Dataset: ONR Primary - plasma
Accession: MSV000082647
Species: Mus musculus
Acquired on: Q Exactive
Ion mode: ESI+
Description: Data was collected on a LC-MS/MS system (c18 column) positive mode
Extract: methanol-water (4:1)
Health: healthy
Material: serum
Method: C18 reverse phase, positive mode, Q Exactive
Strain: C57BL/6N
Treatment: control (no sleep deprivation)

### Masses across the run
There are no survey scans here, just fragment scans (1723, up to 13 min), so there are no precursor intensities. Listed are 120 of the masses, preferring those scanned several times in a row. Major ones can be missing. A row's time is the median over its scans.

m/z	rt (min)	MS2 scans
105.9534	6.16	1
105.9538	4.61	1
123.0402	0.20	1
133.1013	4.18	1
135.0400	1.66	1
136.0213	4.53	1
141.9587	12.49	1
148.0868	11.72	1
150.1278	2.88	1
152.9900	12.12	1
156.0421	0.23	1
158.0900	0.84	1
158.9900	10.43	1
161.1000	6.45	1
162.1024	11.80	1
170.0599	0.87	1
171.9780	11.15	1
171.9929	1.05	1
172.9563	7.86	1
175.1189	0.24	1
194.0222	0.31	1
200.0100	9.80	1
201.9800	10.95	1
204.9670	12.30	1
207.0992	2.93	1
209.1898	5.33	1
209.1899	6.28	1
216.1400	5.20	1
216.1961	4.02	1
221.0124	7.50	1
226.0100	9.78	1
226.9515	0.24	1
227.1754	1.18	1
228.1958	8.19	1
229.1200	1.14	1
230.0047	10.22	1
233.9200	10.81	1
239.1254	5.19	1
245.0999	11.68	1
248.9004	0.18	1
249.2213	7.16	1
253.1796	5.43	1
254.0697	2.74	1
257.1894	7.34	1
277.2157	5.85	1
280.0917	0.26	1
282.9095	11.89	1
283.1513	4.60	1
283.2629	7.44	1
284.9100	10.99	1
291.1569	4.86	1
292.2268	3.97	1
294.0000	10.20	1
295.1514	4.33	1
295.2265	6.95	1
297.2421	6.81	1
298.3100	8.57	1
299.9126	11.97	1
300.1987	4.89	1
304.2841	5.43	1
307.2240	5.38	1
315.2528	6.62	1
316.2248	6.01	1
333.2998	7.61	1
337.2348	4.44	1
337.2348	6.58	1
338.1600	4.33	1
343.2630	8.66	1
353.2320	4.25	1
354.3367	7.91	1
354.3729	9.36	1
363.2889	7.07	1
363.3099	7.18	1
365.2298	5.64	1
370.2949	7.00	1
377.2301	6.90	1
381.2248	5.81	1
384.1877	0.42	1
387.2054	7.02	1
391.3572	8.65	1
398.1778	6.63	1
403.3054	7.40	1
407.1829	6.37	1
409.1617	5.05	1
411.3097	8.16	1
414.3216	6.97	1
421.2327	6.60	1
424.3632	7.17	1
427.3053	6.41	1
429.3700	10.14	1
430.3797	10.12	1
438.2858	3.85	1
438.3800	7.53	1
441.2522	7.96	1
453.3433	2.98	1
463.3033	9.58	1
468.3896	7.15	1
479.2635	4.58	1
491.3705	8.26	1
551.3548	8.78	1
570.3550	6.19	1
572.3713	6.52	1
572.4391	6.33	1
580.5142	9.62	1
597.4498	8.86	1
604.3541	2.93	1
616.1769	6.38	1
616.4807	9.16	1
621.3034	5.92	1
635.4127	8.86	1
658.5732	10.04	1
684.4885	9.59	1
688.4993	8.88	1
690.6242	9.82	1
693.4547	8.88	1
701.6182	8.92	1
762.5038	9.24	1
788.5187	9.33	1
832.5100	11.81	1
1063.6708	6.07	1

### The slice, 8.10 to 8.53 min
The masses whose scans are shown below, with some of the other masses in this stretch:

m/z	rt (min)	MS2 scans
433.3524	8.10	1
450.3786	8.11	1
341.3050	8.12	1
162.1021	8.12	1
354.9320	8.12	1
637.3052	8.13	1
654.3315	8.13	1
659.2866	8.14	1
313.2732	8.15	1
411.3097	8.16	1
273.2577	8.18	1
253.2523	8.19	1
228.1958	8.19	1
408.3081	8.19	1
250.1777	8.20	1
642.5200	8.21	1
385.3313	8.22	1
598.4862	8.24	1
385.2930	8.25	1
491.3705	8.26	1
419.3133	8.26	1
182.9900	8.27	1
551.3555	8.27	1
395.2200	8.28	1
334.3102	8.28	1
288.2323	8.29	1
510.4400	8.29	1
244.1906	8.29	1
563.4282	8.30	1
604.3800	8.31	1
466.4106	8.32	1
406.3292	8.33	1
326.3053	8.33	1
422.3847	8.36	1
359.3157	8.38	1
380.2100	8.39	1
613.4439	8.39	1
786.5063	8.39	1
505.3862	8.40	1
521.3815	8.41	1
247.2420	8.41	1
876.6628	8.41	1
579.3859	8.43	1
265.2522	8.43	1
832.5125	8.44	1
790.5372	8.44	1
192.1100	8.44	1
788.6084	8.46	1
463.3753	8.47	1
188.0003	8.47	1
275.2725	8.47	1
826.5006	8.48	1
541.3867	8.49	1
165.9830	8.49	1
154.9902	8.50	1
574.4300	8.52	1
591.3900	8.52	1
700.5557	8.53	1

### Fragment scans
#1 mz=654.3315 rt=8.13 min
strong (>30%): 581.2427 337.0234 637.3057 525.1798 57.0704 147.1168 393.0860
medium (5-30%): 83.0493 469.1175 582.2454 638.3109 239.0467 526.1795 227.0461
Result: [M+NH4]+ of C33H50O8P2; best candidate, uncertain: CC(C)(C)c1ccc(OP2(=O)OCC3(CO2)COP(=O)(Oc2ccc(C(C)(C)C)cc2C(C)(C)C)OC3)c(C(C)(C)C)c1. Confidence 0.64.
Ranked candidates for C33H50O8P2 [M+NH4]+:
0.64 CC(C)(C)c1ccc(OP2(=O)OCC3(CO2)COP(=O)(Oc2ccc(C(C)(C)C)cc2C(C)(C)C)OC3)c(C(C)(C)C)c1
0.36 not listed
Assigned peaks:
57.0704 C4H9+
83.0493 C5H7O+
147.1168 C11H15+
227.0461 C10H12O4P+
239.0467 C11H12O4P+
337.0234 C11H15O8P2+
393.0860 C15H23O8P2+
469.1175 C21H27O8P2+
525.1798 C25H35O8P2+
581.2427 C29H43O8P2+ loss of C4H11N
637.3057 C33H51O8P2+ loss of NH3

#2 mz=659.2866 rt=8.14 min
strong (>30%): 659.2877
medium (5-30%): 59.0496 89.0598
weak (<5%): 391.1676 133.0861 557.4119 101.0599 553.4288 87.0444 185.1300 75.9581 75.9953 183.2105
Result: Comes out with scan 1, and together they fit one molecule, C33H50O8P2, as [M+NH4]+ there and [M+Na]+ here. [M+Na]+ of C33H50O8P2; best candidate, uncertain: CC(C)(C)c1ccc(OP2(=O)OCC3(CO2)COP(=O)(Oc2ccc(C(C)(C)C)cc2C(C)(C)C)OC3)c(C(C)(C)C)c1. This ion alone may not settle the call. Confidence 0.60.
Assigned peaks:
59.0496 C3H7O+
87.0444 C4H7O2+
101.0599 C5H9O2+
183.2105 C13H27+
391.1676 C21H28O5P+
659.2877 precursor

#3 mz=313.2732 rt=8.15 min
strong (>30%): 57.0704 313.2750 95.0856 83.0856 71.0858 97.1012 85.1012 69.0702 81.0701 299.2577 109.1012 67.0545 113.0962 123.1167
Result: Ion formula C19H37O3+; adduct and structure open. Confidence 1.00. Class: Glycerolipids.
Assigned peaks:
57.0704 C4H9+
67.0545 C5H7+
69.0702 C5H9+
71.0858 C5H11+
81.0701 C6H9+
83.0856 C6H11+
85.1012 C6H13+
95.0856 C7H11+
97.1012 C7H13+
109.1012 C8H13+
113.0962 C7H13O+
123.1167 C9H15+
299.2577 C18H35O3+ loss of CH2
313.2750 precursor

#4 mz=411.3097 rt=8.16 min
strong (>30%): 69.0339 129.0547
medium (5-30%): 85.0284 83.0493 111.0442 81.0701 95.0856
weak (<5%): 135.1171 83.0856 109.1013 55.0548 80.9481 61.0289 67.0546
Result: [M+H-H2O]+ of C24H44O6; a weak lead is Sorbitan monooleate, CCCCCCCCC=CCCCCCCCC(=O)OCC(O)C1OCC(O)C1O or something close to it. Confidence 0.51.
Ranked candidates:
0.42 Sorbitan monooleate, CCCCCCCCC=CCCCCCCCC(=O)OCC(O)C1OCC(O)C1O as [M+H-H2O]+
0.22 CCCCCCCCC=CCCCCCCCC(=O)OC1COC2C(O)COC12 as [M+H]+
0.05 CCCCCCCCC=CCCCCCCCC(=O)OC(CO)C1OCC(O)C1O as [M+H-H2O]+
0.31 not listed
Assigned peaks:
55.0548 C4H7+
61.0289 C2H5O2+
69.0339 C4H5O+
81.0701 C6H9+
83.0493 C5H7O+
83.0856 C6H11+
85.0284 C4H5O2+
95.0856 C7H11+
109.1013 C8H13+
111.0442 C6H7O2+
129.0547 C6H9O3+
135.1171 C10H15+

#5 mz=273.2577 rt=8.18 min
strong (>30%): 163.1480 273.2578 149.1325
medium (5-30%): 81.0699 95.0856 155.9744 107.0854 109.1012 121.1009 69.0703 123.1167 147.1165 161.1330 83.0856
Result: Ion formula C20H33+; adduct and structure open. Confidence 1.00.
Assigned peaks:
69.0703 C5H9+
81.0699 C6H9+
83.0856 C6H11+
95.0856 C7H11+
107.0854 C8H11+
109.1012 C8H13+
121.1009 C9H13+
123.1167 C9H15+
147.1165 C11H15+
149.1325 C11H17+
161.1330 C12H17+
163.1480 C12H19+
273.2578 precursor

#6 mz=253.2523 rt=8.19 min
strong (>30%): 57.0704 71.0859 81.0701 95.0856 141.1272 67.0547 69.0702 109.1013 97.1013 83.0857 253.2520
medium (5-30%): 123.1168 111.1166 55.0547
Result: Ion formula C17H33O+; adduct and structure open. Confidence 1.00. Class: Fatty Acyls.
Assigned peaks:
55.0547 C4H7+
57.0704 C4H9+
67.0547 C5H7+
69.0702 C5H9+
71.0859 C5H11+
81.0701 C6H9+
83.0857 C6H11+
95.0856 C7H11+
97.1013 C7H13+
109.1013 C8H13+
111.1166 C8H15+
123.1168 C9H15+
141.1272 C9H17O+
253.2520 precursor

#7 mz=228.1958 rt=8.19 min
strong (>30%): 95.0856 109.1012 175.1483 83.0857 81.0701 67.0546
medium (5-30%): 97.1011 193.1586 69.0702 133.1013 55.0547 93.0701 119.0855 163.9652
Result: Ion formula C13H26NO2+; adduct and structure open. Confidence 1.00.
Assigned peaks:
55.0547 C4H7+
67.0546 C5H7+
69.0702 C5H9+
81.0701 C6H9+
83.0857 C6H11+
93.0701 C7H9+
95.0856 C7H11+
97.1011 C7H13+
109.1012 C8H13+
119.0855 C9H11+
133.1013 C10H13+
175.1483 C13H19+ loss of 2 H2O + NH3
193.1586 C13H21O+ loss of H2O + NH3

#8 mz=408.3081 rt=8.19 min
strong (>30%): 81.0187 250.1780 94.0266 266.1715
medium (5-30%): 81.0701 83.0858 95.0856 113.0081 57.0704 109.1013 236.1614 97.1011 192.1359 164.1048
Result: Low-mass fragments fit 109.1013 C8H13+, 97.1011 C7H13+, 95.0856 C7H11+, 83.0858 C6H11+, 81.0701 C6H9+, 57.0704 C4H9+.

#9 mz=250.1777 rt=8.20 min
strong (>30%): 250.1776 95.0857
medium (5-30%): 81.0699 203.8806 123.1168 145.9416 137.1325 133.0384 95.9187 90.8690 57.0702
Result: [M+Na]+ of C13H25NO2; a weak lead is 13-aminotridec-8-enoic acid, NCCCCC=CCCCCCCC(=O)O or something close to it. Confidence 0.62. Class: Fatty Acyls. This ion alone may not settle the call.
Assigned peaks:
57.0702 C4H9+
81.0699 C6H9+
95.0857 C7H11+
123.1168 C9H15+
137.1325 C10H17+
250.1776 precursor

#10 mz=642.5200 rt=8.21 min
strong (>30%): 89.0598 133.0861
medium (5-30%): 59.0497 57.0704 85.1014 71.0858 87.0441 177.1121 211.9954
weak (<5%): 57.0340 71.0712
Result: Low-mass fragments fit 133.0861 C6H13O3+, 89.0598 C4H9O2+, 87.0441 C4H7O2+, 85.1014 C6H13+, 71.0858 C5H11+, 59.0497 C3H7O+, 57.0704 C4H9+.

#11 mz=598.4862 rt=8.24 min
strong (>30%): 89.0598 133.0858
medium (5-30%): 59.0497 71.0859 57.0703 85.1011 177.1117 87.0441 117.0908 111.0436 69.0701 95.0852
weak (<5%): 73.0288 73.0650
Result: [M+NH4]+ of C31H64O9; a weak lead is CCCCCCCCCCCCCCCOCCOCCOCCOCCOCCOCCOCCOCCO or something close to it. Confidence 0.62.
Assigned peaks:
57.0703 C4H9+
59.0497 C3H7O+
69.0701 C5H9+
71.0859 C5H11+
73.0288 C3H5O2+
73.0650 C4H9O+
85.1011 C6H13+
87.0441 C4H7O2+
95.0852 C7H11+
111.0436 C6H7O2+
117.0908 C6H13O2+

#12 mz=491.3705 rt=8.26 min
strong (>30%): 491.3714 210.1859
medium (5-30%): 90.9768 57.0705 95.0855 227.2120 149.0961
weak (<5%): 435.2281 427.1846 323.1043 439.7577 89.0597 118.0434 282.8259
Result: Low-mass fragments fit 149.0961 C10H13O+, 95.0855 C7H11+, 89.0597 C4H9O2+, 57.0705 C4H9+.

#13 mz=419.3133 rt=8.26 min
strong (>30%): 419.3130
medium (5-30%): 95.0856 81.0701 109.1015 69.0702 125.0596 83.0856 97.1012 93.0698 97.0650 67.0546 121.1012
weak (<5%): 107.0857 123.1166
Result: Likely formula C24H44O4 ([M+Na]+, ion C24H44NaO4+). This scan alone may not settle the call. Confidence 0.83.
Assigned peaks:
67.0546 C5H7+
69.0702 C5H9+
81.0701 C6H9+
83.0856 C6H11+
93.0698 C7H9+
95.0856 C7H11+
97.0650 C6H9O+
97.1012 C7H13+
107.0857 C8H11+
109.1015 C8H13+
121.1012 C9H13+
123.1166 C9H15+
125.0596 C7H9O2+
419.3130 precursor

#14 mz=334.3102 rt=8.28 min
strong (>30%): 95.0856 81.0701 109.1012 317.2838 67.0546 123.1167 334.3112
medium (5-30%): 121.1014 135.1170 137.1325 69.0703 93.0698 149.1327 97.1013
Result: Ion formula C22H40NO+; adduct and structure open. Confidence 1.00.
Assigned peaks:
67.0546 C5H7+
69.0703 C5H9+
81.0701 C6H9+
93.0698 C7H9+
95.0856 C7H11+
97.1013 C7H13+
109.1012 C8H13+
121.1014 C9H13+
123.1167 C9H15+
135.1170 C10H15+
137.1325 C10H17+
149.1327 C11H17+
317.2838 C22H37O+ loss of NH3
334.3112 precursor

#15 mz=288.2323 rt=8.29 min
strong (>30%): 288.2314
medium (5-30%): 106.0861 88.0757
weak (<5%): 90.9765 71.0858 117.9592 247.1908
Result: Low-mass fragments fit 88.0757 C4H10NO+, 71.0858 C5H11+.

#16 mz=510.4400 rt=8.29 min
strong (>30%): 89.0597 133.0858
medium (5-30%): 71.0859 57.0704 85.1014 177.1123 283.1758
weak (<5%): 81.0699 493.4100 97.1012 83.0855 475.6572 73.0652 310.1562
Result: Low-mass fragments fit 133.0858 C6H13O3+, 89.0597 C4H9O2+, 85.1014 C6H13+, 71.0859 C5H11+, 57.0704 C4H9+.

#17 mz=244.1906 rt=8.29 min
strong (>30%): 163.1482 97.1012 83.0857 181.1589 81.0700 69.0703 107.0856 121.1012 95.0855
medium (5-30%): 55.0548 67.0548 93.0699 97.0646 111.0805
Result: Ion formula C13H26NO3+; adduct and structure open. Confidence 1.00.
Assigned peaks:
55.0548 C4H7+
67.0548 C5H7+
69.0703 C5H9+
81.0700 C6H9+
83.0857 C6H11+
93.0699 C7H9+
95.0855 C7H11+
97.0646 C6H9O+
97.1012 C7H13+
107.0856 C8H11+
111.0805 C7H11O+
121.1012 C9H13+
163.1482 C12H19+
181.1589 C12H21O+ loss of CH5NO2

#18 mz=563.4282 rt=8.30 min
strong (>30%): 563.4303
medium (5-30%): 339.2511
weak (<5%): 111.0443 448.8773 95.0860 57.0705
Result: Best ion formula, uncertain: C32H60NaO6+. Confidence 0.64.
Assigned peaks:
57.0705 C4H9+
95.0860 C7H11+
111.0443 C6H7O2+
339.2511 C18H36NaO4+
563.4303 precursor

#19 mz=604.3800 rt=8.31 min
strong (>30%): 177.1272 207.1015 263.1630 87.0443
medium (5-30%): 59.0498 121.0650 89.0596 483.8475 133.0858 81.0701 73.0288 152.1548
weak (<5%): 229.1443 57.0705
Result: Low-mass fragments fit 133.0858 C6H13O3+, 121.0650 C8H9O+, 89.0596 C4H9O2+, 87.0443 C4H7O2+, 81.0701 C6H9+, 73.0288 C3H5O2+, 59.0498 C3H7O+.

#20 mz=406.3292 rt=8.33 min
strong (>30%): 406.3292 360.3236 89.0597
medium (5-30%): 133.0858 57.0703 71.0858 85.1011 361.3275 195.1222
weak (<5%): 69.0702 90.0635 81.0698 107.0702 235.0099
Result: Ion formula C23H45NNaO3+; adduct and structure open. This ion alone may not settle the call. Confidence 0.95.
Assigned peaks:
57.0703 C4H9+
71.0858 C5H11+
85.1011 C6H13+
360.3236 C22H43NNaO+ loss of CH2O2
406.3292 precursor

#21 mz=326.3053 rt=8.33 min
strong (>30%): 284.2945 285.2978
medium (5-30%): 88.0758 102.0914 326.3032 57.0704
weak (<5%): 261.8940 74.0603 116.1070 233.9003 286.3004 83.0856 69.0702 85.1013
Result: Ion formula C20H40NO2+; adduct and structure open. Confidence 0.99.
Assigned peaks:
57.0704 C4H9+
88.0758 C4H10NO+
102.0914 C5H12NO+
284.2945 C18H38NO+ loss of C2H2O
326.3032 precursor

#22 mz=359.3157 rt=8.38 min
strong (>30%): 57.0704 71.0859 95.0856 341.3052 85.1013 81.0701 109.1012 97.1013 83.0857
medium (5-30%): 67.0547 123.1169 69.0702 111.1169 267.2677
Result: Lipid MG 18:0 (C21H42O4, [M+H]+), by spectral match.
Assigned peaks:
57.0704 C4H9+
67.0547 C5H7+
69.0702 C5H9+
71.0859 C5H11+
81.0701 C6H9+
83.0857 C6H11+
85.1013 C6H13+
95.0856 C7H11+
97.1013 C7H13+
109.1012 C8H13+
111.1169 C8H15+
123.1169 C9H15+
267.2677 C18H35O+ loss of C3H8O3
341.3052 C21H41O3+ loss of H2O

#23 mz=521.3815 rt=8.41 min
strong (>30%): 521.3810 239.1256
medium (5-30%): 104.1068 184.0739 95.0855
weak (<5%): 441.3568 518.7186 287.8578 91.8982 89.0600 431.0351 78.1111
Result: Best ion formula, uncertain: C29H54NaO6+. Confidence 0.50.
Ranked candidates for C29H54O6 [M+Na]+:
0.11 CCCCCCCCC=CCCCCCCCC(=O)OC(CCCC(O)CC(C)O)CC(=O)OC (in silico)
0.89 not listed
Assigned peaks:
95.0855 C7H11+
239.1256 C11H20NaO4+
521.3810 precursor

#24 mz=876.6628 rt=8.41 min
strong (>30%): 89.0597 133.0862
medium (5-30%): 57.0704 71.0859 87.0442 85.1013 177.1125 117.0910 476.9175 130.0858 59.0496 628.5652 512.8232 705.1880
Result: [M+NH4]+ of C44H90O15; a weak lead is CCCCCCCCCCCCCCCCOCCOCCOCCOCCOCCOCCOCCOCCOCCOCCOCCOCCOCCOCCO or something close to it. Confidence 0.58.
Assigned peaks:
57.0704 C4H9+
59.0496 C3H7O+
71.0859 C5H11+
85.1013 C6H13+
87.0442 C4H7O2+
89.0597 C4H9O2+
117.0910 C6H13O2+
133.0862 C6H13O3+
177.1125 C8H17O4+

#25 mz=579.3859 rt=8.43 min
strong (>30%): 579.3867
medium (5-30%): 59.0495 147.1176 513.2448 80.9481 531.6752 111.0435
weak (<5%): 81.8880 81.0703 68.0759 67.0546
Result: Best ion formula, uncertain: C31H56NaO8+.
Assigned peaks:
59.0495 C3H7O+
67.0546 C5H7+
81.0703 C6H9+
111.0435 C6H7O2+
147.1176 C11H15+
579.3867 precursor

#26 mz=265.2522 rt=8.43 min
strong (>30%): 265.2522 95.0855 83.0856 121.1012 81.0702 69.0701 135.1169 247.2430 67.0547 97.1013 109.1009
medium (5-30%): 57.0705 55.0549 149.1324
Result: C18H34O2, seen as [M+H-H2O]+: FA 18:1. Double-bond position and branching are not determined.
Assigned peaks:
55.0549 C4H7+
57.0705 C4H9+
67.0547 C5H7+
69.0701 C5H9+
81.0702 C6H9+
83.0856 C6H11+
95.0855 C7H11+
97.1013 C7H13+
109.1009 C8H13+
121.1012 C9H13+
135.1169 C10H15+
149.1324 C11H17+
247.2430 C18H31+ loss of H2O
265.2522 precursor

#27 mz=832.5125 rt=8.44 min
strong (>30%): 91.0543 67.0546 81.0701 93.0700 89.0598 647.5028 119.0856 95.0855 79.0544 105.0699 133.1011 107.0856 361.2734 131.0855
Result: Fragments are those of a phosphatidylserine. Mass fits PS 40:8, C46H74NO10P, as [M+H]+.
Assigned peaks:
67.0546 C5H7+
79.0544 C6H7+
81.0701 C6H9+
91.0543 C7H7+
93.0700 C7H9+
95.0855 C7H11+
105.0699 C8H9+
107.0856 C8H11+
119.0856 C9H11+
131.0855 C10H11+
133.1011 C10H13+
361.2734 C23H37O3+

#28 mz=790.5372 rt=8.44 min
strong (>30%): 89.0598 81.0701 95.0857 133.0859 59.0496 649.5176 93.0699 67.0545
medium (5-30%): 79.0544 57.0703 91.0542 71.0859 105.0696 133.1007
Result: [M+H]+ of PE 40:7, C45H76NO8P (rule-based lipid annotation).
Assigned peaks:
57.0703 C4H9+
59.0496 C3H7O+
67.0545 C5H7+
71.0859 C5H11+
79.0544 C6H7+
81.0701 C6H9+
91.0542 C7H7+
93.0699 C7H9+
95.0857 C7H11+
105.0696 C8H9+
133.1007 C10H13+

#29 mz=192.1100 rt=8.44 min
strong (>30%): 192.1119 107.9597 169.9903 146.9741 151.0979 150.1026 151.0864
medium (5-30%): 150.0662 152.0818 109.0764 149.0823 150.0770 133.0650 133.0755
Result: Low-mass fragments fit 151.0979 C7H11N4+, 150.1026 C8H12N3+, 149.0823 C7H9N4+, 109.0764 C6H9N2+.

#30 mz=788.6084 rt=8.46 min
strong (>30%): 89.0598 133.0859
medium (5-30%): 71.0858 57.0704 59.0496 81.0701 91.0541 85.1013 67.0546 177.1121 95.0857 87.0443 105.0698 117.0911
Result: Likely formula C40H82O13 ([M+NH4]+, ion C40H86NO13+). Confidence 0.95.
Assigned peaks:
57.0704 C4H9+
59.0496 C3H7O+
67.0546 C5H7+
71.0858 C5H11+
81.0701 C6H9+
85.1013 C6H13+
87.0443 C4H7O2+
89.0598 C4H9O2+
91.0541 C7H7+
95.0857 C7H11+
105.0698 C8H9+
117.0911 C6H13O2+
133.0859 C6H13O3+
177.1121 C8H17O4+

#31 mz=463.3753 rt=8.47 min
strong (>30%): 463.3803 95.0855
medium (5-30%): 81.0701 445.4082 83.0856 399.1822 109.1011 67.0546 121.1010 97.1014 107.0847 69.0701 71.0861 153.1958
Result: Low-mass fragments fit 121.1010 C9H13+, 109.1011 C8H13+, 97.1014 C7H13+, 95.0855 C7H11+, 83.0856 C6H11+, 81.0701 C6H9+, 71.0861 C5H11+, 69.0701 C5H9+, 67.0546 C5H7+.

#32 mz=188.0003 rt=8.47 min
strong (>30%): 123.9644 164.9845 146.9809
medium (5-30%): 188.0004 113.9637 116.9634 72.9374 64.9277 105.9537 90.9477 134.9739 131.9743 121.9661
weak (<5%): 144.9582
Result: Reads as inorganic or metal-containing ion. Confidence 0.80.

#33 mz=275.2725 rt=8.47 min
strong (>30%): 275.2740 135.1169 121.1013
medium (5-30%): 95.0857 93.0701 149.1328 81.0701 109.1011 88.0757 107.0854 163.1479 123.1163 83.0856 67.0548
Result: Ion formula C20H35+; adduct and structure open. Confidence 1.00.
Assigned peaks:
67.0548 C5H7+
81.0701 C6H9+
83.0856 C6H11+
93.0701 C7H9+
95.0857 C7H11+
107.0854 C8H11+
109.1011 C8H13+
121.1013 C9H13+
123.1163 C9H15+
135.1169 C10H15+
149.1328 C11H17+
163.1479 C12H19+
275.2740 precursor

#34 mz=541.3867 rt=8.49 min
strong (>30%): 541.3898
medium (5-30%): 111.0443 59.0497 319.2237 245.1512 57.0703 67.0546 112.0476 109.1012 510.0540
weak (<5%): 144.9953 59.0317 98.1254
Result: Low-mass fragments fit 111.0443 C6H7O2+, 109.1012 C8H13+, 67.0546 C5H7+, 59.0497 C3H7O+, 57.0703 C4H9+. Ranked ion formulas (unconfirmed): C32H54NaO5+, score 0.08.

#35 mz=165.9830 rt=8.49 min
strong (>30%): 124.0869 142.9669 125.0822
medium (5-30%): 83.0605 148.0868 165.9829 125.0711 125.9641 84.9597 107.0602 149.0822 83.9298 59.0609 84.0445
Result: Unknown.

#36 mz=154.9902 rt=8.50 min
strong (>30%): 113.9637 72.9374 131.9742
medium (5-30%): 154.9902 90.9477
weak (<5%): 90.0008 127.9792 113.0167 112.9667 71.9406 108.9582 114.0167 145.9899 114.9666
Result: Reads as inorganic or metal-containing ion. Confidence 0.80.

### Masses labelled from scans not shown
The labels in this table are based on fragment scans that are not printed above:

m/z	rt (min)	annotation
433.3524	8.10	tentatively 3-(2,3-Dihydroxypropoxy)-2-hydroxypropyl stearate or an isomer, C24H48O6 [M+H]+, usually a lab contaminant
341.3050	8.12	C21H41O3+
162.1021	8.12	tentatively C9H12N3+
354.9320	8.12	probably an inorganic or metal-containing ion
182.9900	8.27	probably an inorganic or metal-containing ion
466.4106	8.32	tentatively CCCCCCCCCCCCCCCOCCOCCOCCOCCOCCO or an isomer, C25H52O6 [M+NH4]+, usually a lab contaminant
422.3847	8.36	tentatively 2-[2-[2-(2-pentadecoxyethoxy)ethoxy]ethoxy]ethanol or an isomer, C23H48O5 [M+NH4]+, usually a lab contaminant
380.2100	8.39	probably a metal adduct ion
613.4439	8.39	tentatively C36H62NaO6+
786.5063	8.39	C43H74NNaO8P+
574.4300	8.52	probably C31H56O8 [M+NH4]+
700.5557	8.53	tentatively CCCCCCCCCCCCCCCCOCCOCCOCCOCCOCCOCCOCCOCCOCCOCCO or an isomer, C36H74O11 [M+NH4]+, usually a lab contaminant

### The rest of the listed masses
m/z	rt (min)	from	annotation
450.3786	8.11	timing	probably [M+NH4]+ of the molecule that gives 433.3524 (C24H48O6), usually a lab contaminant
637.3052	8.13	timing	probably [M+H]+ of the molecule that gives 654.3315 (C33H50O8P2), usually a lab contaminant
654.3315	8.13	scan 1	tentatively CC(C)(C)c1ccc(OP2(=O)OCC3(CO2)COP(=O)(Oc2ccc(C(C)(C)C)cc2C(C)(C)C)OC3)c(C(C)(C)C)c1, C33H50O8P2 [M+NH4]+, usually a lab contaminant
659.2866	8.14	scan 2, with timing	probably [M+Na]+ of the molecule that gives 654.3315 (C33H50O8P2), usually a lab contaminant
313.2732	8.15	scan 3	C19H37O3+
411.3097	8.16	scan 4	tentatively Sorbitan monooleate or an isomer, C24H44O6 [M+H-H2O]+, usually a lab contaminant
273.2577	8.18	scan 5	C20H33+
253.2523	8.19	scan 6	C17H33O+
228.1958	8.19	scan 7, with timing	probably [M+H]+ of the molecule that gives 250.1777 (tentatively 13-aminotridec-8-enoic acid or an isomer)
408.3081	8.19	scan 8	unlabelled
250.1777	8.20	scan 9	tentatively 13-aminotridec-8-enoic acid or an isomer, C13H25NO2 [M+Na]+
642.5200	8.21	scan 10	unlabelled
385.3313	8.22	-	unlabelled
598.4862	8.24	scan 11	tentatively CCCCCCCCCCCCCCCOCCOCCOCCOCCOCCOCCOCCOCCO or an isomer, C31H64O9 [M+NH4]+, usually a lab contaminant
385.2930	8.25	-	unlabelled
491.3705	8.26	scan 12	unlabelled
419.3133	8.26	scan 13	probably C24H44O4 [M+Na]+
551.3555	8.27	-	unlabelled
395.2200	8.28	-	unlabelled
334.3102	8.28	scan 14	C22H40NO+
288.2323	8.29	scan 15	unlabelled
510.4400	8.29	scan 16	unlabelled
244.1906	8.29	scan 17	C13H26NO3+
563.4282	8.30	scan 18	tentatively C32H60NaO6+
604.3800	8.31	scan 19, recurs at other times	unlabelled (perhaps background, or a peak's tail)
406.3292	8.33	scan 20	probably C23H45NNaO3+
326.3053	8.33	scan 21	C20H40NO2+
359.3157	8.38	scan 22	putatively MG 18:0, C21H42O4 [M+H]+
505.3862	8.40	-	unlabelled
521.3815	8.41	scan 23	tentatively C29H54NaO6+
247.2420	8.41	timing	probably [M+H-2H2O]+ of the molecule that gives 265.2522 (putatively FA 18:1)
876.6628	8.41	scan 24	tentatively CCCCCCCCCCCCCCCCOCCOCCOCCOCCOCCOCCOCCOCCOCCOCCOCCOCCOCCOCCO or an isomer, C44H90O15 [M+NH4]+, usually a lab contaminant
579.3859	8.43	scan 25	tentatively C31H56NaO8+
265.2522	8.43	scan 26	putatively FA 18:1, C18H34O2 [M+H-H2O]+
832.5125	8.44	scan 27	PS 40:8, C46H74NO10P [M+H]+
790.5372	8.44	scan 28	PE 40:7, C45H76NO8P [M+H]+
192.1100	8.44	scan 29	unlabelled
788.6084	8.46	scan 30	probably C40H82O13 [M+NH4]+
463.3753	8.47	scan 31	unlabelled
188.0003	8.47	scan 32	probably an inorganic or metal-containing ion
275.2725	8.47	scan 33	C20H35+
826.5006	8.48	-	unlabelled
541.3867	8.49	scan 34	unlabelled
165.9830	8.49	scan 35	unlabelled
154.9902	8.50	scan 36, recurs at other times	probably an inorganic or metal-containing ion (perhaps background, or a peak's tail)
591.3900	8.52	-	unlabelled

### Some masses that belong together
- At 8.10 min, 2 masses probably come from one molecule, tentatively 3-(2,3-Dihydroxypropoxy)-2-hydroxypropyl stearate or an isomer (C24H48O6), usually a lab contaminant: 433.3524 [M+H]+ and 450.3786 [M+NH4]+.
- At 8.13 min, 3 masses probably come from one molecule, tentatively CC(C)(C)c1ccc(OP2(=O)OCC3(CO2)COP(=O)(Oc2ccc(C(C)(C)C)cc2C(C)(C)C)OC3)c(C(C)(C)C)c1 (C33H50O8P2), usually a lab contaminant: 654.3315 [M+NH4]+, 637.3052 [M+H]+ and 659.2866 [M+Na]+.
- At 8.20 min, 2 masses probably come from one molecule, tentatively 13-aminotridec-8-enoic acid or an isomer (C13H25NO2): 250.1777 [M+Na]+ and 228.1958 [M+H]+.
- At 8.43 min, 2 masses probably come from one molecule, putatively FA 18:1 (C18H34O2): 265.2522 [M+H-H2O]+ and 247.2420 [M+H-2H2O]+.